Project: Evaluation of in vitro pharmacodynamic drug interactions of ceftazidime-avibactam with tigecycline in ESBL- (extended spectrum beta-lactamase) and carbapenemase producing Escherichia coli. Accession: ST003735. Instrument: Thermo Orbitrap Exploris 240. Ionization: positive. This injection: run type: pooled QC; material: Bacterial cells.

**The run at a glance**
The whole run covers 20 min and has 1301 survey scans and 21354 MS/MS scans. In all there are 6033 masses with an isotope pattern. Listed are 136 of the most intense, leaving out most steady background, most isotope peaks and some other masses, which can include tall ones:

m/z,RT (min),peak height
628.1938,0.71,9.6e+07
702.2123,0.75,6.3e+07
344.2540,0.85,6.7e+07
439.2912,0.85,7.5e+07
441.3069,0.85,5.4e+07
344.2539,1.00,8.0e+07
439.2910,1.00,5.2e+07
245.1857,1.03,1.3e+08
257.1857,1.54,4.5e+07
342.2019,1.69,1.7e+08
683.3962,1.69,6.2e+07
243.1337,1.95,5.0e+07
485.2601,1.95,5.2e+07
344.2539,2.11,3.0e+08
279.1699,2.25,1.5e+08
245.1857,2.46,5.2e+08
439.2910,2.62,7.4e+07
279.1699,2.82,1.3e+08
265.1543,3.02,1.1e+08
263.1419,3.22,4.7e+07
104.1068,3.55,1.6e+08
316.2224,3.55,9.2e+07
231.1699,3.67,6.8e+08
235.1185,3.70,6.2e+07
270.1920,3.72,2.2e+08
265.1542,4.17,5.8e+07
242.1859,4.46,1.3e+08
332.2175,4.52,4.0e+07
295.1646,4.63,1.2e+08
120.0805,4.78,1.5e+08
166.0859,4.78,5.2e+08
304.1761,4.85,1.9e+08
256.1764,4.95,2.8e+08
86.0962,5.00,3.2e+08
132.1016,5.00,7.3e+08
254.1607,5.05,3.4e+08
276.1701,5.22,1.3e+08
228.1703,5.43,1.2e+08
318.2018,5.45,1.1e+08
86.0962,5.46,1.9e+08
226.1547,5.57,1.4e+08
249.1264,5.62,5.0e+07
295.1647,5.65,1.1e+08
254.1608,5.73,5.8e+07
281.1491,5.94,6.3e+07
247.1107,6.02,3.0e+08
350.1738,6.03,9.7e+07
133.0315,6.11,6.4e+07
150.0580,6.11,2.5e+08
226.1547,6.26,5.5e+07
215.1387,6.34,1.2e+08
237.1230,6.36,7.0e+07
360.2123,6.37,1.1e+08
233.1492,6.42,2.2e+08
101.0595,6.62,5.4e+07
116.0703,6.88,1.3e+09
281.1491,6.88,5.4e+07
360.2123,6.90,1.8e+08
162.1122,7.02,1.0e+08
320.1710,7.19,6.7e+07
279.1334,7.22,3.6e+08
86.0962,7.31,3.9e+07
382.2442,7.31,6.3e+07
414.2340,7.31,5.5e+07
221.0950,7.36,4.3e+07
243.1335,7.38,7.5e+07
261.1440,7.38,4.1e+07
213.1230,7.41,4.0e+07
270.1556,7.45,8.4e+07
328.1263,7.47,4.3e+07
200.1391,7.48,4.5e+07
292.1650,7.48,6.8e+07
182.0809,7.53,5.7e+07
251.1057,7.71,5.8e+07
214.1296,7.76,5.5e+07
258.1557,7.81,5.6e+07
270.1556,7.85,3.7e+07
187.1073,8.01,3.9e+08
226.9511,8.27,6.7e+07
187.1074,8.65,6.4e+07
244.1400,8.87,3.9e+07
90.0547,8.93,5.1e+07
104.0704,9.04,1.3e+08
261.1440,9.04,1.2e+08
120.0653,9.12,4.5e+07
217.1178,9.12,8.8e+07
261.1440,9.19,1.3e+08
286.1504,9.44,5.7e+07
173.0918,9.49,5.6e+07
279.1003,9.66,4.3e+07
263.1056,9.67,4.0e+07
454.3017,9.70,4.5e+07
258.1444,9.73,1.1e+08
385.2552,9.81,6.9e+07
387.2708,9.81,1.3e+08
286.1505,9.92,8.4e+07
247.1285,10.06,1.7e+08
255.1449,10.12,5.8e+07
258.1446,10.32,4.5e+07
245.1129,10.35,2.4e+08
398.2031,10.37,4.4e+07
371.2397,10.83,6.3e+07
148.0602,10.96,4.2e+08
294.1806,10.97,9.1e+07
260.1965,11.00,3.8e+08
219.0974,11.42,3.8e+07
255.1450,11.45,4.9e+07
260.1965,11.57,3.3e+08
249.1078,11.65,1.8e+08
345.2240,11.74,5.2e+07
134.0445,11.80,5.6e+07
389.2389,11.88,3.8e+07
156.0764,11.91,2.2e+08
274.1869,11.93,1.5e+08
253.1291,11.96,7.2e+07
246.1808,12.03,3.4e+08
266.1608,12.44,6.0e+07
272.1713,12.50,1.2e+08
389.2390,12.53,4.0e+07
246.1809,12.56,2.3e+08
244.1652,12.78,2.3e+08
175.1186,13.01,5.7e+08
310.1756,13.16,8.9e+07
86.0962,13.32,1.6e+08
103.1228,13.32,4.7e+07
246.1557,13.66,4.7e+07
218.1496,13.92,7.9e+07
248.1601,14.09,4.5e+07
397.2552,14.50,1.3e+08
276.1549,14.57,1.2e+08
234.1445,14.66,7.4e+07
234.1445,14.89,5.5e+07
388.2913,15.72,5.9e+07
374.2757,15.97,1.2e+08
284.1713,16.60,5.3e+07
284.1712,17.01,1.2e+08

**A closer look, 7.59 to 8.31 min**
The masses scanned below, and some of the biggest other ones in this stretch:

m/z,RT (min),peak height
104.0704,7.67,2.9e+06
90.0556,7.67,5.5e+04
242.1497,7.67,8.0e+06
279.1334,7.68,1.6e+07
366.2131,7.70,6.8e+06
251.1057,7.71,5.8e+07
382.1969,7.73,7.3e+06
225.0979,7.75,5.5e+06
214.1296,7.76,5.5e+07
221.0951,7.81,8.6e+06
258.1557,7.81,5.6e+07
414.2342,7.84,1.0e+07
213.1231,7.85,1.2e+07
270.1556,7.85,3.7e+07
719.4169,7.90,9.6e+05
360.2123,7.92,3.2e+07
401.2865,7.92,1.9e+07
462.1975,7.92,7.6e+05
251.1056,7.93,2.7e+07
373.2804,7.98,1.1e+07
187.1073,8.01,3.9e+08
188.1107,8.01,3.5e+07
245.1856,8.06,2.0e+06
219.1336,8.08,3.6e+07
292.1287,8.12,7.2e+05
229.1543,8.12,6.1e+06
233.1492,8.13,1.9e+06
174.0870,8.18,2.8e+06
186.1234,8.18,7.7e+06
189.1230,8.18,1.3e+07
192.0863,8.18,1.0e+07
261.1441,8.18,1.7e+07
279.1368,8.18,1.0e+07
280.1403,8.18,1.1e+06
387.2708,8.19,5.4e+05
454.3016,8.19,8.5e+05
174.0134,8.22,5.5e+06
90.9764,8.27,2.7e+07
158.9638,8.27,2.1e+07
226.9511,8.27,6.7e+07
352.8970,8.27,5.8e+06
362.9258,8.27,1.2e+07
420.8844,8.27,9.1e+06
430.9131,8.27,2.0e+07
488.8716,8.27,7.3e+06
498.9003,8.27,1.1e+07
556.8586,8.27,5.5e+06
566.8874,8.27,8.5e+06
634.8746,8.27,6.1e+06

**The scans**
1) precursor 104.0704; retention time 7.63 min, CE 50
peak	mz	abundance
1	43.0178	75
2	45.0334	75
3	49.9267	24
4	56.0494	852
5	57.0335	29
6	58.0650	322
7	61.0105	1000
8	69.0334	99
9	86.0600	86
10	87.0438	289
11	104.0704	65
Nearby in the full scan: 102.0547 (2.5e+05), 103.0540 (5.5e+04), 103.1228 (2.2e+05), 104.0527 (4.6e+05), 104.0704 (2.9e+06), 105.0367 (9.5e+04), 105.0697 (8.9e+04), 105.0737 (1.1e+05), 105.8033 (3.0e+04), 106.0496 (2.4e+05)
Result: C4H10NO2+; most likely C4H9NO2 as [M+H]+. No structure assigned.
Ranked candidates for C4H9NO2 [M+H]+: (3-aminooxetan-3-yl)methanol, NC1(CO)COC1 11% | none of these 89%
Annotated peaks: 43.0178 C2H3O+ | 45.0334 C2H5O+ | 56.0494 C3H6N+ | 58.0650 C3H8N+ | 69.0334 C4H5O+ | 86.0600 C4H8NO+ | 87.0438 C4H7O2+ | 104.0704 precursor

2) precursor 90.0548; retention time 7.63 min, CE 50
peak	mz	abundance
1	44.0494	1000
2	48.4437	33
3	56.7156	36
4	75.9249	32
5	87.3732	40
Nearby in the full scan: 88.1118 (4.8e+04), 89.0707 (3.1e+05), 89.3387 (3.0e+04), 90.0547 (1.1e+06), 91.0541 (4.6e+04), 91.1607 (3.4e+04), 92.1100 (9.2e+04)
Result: C3H8NO2+; most likely C3H7NO2 as [M+H]+. No structure assigned. This scan alone may not settle the call.
Ranked candidates for C3H7NO2 [M+H]+: Alanine, CC(N)C(=O)O 31% | Sarcosine, CNCC(=O)O 3% | beta-Alanine, NCCC(=O)O 3% | none of these 63%
Annotated peaks: 44.0494 C2H6N+

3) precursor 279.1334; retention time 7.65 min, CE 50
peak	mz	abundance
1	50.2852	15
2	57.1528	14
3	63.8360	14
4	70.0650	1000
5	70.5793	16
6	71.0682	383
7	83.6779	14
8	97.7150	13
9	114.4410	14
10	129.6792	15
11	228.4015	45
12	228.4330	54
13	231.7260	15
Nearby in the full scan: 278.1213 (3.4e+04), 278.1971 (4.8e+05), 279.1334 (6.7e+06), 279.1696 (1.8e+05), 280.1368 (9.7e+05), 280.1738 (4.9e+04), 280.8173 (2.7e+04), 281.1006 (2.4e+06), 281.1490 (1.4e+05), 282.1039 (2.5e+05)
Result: C14H19N2O4+; most likely C14H18N2O4 as [M+H]+. No structure assigned. Likely class: Carboxylic acids and derivatives.
Ranked candidates for C14H18N2O4 [M+H]+: prolyltyrosine, O=C(O)C(Cc1ccc(O)cc1)NC(=O)C1CCCN1 27% | none of these 73%
Annotated peaks: 70.0650 C4H8N+

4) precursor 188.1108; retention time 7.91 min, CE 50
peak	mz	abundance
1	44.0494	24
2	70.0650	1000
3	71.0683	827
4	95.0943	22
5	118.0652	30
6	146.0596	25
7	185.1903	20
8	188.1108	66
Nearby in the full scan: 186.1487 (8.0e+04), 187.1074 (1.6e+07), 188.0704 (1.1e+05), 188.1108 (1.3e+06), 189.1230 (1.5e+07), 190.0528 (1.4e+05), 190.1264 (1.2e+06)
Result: Tentatively Alanyl-proline, CC(N)C(=O)N1CCCC1C(=O)O or a related isomer (C8H14N2O3, [M+H]+). What was isolated is the M+1 isotope of that ion.

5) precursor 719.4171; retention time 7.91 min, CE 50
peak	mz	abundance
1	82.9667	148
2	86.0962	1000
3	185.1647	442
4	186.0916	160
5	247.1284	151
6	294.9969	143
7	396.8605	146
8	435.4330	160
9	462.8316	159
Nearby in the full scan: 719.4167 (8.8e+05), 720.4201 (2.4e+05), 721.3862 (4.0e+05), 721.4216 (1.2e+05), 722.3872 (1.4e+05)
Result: C32H59N6O12+; most likely C16H29N3O6 as [2M+H]+. No structure assigned. This ion alone may not settle the call.
Annotated peaks: 86.0962 C5H12N+ | 185.1647 C10H21N2O+ | 186.0916 C12H12NO+ | 247.1284 C10H19N2O5+

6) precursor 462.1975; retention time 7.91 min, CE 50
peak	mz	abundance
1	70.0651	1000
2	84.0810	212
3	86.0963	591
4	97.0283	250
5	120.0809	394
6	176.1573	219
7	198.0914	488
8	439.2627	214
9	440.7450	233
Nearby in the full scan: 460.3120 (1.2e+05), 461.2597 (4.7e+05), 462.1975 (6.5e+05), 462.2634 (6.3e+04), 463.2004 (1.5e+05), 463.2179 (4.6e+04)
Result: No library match. No formula scored well. Small ions: 120.0809 C8H10N+, 97.0283 C5H5O2+, 86.0963 C5H12N+, 84.0810 C5H10N+, 70.0651 C4H8N+.

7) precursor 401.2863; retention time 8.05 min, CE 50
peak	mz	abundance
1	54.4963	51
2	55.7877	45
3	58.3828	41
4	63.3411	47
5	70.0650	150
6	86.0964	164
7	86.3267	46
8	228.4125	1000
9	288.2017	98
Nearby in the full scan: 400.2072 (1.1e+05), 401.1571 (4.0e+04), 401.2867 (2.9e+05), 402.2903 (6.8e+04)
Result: Tentative composition C18H37N6O4+. Much of the strong signal is not assigned to this ion.

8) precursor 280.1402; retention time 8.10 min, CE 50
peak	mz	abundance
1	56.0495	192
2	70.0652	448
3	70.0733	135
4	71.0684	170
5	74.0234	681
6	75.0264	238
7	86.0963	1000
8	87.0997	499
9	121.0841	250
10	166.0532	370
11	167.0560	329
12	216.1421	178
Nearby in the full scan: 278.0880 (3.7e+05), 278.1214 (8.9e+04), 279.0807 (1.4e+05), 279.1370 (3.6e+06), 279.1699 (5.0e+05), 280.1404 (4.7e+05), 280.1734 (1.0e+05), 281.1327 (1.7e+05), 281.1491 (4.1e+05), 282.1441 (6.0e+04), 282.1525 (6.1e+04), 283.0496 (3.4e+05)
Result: C11H23N2O4S+; most likely C11H22N2O4S as [M+H]+. No structure assigned. Likely class: Carboxylic acids and derivatives. What was isolated is the M+1 isotope of that ion.

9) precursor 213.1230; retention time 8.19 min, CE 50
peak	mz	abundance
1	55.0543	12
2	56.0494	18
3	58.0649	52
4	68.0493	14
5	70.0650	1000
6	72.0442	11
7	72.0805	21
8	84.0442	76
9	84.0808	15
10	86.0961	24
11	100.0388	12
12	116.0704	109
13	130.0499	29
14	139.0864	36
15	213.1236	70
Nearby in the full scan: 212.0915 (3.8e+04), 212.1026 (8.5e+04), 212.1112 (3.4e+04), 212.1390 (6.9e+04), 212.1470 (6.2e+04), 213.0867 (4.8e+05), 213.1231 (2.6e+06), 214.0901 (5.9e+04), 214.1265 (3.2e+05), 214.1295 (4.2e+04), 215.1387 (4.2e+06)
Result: Tentatively Pro-Pro, O=C(O)C1CCCN1C(=O)C1CCCN1 or a related isomer (C10H16N2O3, [M+H]+). Likely class: Carboxylic acids and derivatives.
Annotated peaks: 58.0649 C3H8N+ | 70.0650 C4H8N+ | 84.0442 C4H6NO+ | 116.0704 C5H10NO2+ | 213.1236 precursor

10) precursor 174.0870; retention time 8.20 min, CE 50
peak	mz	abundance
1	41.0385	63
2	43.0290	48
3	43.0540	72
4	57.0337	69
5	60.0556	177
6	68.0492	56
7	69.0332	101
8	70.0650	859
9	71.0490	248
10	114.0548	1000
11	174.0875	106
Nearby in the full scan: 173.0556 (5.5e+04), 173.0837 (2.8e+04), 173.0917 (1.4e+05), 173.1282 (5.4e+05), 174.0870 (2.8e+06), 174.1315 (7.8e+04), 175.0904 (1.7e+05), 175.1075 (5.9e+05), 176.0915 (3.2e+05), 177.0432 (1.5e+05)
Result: [M+H]+ of C6H11N3O3; best candidate, uncertain: 2-oxoarginine, N=C(N)NCCCC(=O)C(=O)O.
Ranked candidates for C6H11N3O3 [M+H]+: 2-oxoarginine, N=C(N)NCCCC(=O)C(=O)O 69% | none of these 31%
Annotated peaks: 41.0385 C3H5+ | 43.0540 C3H7+ | 57.0337 C3H5O+ | 68.0492 C4H6N+ | 69.0332 C4H5O+ | 70.0650 C4H8N+ | 71.0490 C4H7O+ | 114.0548 C5H8NO2+ | 174.0875 precursor

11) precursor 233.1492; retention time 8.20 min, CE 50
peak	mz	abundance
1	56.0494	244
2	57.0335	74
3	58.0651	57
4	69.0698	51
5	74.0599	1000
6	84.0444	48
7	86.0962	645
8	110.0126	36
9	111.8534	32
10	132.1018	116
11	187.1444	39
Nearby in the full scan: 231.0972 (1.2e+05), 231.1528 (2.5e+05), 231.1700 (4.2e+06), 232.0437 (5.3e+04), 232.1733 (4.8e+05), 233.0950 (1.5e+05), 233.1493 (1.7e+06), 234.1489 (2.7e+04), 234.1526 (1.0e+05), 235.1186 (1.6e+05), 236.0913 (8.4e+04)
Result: C10H21N2O4+; most likely C10H20N2O4 as [M+H]+. No structure assigned. Likely class: Carboxylic acids and derivatives.
Annotated peaks: 56.0494 C3H6N+ | 57.0335 C3H5O+ | 58.0651 C3H8N+ | 69.0698 C5H9+ | 74.0599 C3H8NO+ | 84.0444 C4H6NO+ | 86.0962 C5H12N+ | 132.1018 C6H14NO2+

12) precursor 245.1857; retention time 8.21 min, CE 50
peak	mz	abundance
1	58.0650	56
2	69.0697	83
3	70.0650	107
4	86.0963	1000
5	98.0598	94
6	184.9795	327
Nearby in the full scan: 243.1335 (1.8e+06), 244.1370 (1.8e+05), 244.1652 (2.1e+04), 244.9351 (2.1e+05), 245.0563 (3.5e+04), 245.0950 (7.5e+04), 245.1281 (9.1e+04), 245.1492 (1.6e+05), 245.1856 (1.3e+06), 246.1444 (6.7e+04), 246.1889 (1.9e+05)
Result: Tentatively H-Leu-Ile-OH, CCC(C)C(NC(=O)C(N)CC(C)C)C(=O)O or a related isomer (C12H24N2O3, [M+H]+).
Annotated peaks: 58.0650 C3H8N+ | 69.0697 C5H9+ | 70.0650 C4H8N+ | 86.0963 C5H12N+ | 98.0598 C5H8NO+

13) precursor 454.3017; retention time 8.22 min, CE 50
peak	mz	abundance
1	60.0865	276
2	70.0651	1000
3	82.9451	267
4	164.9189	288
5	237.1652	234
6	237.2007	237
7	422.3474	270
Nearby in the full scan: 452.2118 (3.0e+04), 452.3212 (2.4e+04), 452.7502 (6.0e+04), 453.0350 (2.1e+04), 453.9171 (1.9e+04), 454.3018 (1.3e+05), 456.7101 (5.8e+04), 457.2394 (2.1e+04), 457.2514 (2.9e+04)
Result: Ion formula C22H40N5O5+; adduct and structure open. This scan alone may not settle the call. Much of the strong signal is not assigned to this ion.

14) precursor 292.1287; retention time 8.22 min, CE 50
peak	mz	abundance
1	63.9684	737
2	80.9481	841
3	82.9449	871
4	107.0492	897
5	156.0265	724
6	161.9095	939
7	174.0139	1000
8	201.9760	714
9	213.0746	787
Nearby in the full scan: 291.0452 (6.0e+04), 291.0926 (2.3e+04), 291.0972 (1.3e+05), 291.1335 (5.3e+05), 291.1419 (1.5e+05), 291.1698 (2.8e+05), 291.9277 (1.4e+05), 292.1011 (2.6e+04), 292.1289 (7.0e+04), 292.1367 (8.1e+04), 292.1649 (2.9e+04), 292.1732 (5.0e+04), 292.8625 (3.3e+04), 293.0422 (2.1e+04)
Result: Ion formula C14H18N3O4+; adduct and structure open. This scan alone may not settle the call. Much of the strong signal is not assigned to this ion. The spectrum may be mixed.

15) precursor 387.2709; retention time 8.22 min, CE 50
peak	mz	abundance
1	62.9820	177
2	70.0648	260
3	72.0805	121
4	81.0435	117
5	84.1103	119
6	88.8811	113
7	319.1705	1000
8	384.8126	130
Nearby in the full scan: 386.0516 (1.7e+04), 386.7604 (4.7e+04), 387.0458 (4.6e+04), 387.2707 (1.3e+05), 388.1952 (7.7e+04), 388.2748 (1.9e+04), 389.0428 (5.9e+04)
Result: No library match. No formula scored well. Small ions: 72.0805 C4H10N+, 70.0648 C4H8N+.

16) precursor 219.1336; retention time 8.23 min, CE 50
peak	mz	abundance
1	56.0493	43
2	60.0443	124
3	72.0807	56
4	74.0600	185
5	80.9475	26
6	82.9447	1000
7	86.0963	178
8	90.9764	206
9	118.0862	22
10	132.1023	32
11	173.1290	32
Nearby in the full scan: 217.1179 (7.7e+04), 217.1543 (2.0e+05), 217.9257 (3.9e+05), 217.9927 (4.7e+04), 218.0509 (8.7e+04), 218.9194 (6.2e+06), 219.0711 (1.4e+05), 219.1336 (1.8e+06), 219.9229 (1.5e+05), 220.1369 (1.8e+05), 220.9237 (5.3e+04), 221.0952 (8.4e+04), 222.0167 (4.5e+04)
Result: C9H19N2O4+; most likely C9H18N2O4 as [M+H]+. No structure assigned. Much of the strong signal is not assigned to this ion. The spectrum may be mixed.

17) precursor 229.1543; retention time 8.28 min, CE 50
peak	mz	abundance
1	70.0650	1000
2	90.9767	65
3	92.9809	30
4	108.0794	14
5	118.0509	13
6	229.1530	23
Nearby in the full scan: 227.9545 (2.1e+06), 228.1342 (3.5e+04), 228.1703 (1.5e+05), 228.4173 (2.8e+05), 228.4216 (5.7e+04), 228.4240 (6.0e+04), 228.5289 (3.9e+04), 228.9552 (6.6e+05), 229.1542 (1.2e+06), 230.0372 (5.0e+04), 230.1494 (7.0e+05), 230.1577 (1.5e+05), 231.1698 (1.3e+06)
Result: Tentative composition C11H21N2O3+.
Ranked candidates for C11H20N2O3 [M+H]+: Pro-ile, CCC(C)C(NC(=O)C1CCCN1)C(=O)O 15% | none of these 85%
Annotated peaks: 70.0650 C4H8N+ | 229.1530 precursor

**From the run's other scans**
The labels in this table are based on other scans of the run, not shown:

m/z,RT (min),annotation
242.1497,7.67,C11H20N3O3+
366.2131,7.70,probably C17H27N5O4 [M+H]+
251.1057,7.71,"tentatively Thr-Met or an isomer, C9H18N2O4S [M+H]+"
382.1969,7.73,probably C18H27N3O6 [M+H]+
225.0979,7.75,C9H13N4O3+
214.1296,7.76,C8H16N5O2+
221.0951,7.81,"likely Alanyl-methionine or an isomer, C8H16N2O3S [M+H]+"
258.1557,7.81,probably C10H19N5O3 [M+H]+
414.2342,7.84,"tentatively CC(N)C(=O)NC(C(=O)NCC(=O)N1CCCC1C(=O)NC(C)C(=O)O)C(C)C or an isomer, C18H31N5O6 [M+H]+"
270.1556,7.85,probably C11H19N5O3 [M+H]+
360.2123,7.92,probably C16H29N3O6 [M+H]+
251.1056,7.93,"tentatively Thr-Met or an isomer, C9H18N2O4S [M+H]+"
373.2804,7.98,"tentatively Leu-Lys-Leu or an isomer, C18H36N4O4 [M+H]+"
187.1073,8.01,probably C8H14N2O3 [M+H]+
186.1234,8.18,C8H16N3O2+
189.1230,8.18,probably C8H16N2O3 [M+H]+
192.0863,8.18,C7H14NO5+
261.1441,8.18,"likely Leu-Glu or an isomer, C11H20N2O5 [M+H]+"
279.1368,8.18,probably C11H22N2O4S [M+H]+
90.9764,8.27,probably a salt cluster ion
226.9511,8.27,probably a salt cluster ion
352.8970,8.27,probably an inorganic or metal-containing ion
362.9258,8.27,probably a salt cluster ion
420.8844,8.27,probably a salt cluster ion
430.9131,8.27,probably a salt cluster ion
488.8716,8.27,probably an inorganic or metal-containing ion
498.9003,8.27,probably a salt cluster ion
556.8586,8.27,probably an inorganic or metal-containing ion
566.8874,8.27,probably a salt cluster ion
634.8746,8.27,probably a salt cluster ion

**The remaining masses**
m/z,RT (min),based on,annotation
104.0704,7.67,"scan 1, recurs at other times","probably C4H9NO2 [M+H]+ (perhaps background, or a peak's tail)"
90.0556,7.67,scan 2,probably C3H7NO2 [M+H]+
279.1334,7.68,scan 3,probably C14H18N2O4 [M+H]+
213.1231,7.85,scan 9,"tentatively Pro-Pro or an isomer, C10H16N2O3 [M+H]+"
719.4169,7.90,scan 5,probably C16H29N3O6 [2M+H]+
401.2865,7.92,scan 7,tentatively C18H37N6O4+ (the spectrum may be mixed)
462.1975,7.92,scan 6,unknown
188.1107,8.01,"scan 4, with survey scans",probably an isotope peak of 187.1073
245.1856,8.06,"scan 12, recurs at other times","tentatively H-Leu-Ile-OH or an isomer, C12H24N2O3 [M+H]+ (perhaps background, or a peak's tail)"
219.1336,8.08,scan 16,probably C9H18N2O4 [M+H]+ (the spectrum may be mixed)
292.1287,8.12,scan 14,probably C14H18N3O4+ (the spectrum may be mixed)
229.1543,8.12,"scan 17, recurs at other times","tentatively C11H21N2O3+ (perhaps background, or a peak's tail)"
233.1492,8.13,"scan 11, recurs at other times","probably C10H20N2O4 [M+H]+ (perhaps background, or a peak's tail)"
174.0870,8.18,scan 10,"tentatively 2-oxoarginine, C6H11N3O3 [M+H]+"
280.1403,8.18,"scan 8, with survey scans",probably an isotope peak of 279.1368
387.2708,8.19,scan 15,unknown
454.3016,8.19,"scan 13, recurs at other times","probably C22H40N5O5+ (the spectrum may be mixed) (perhaps background, or a peak's tail)"
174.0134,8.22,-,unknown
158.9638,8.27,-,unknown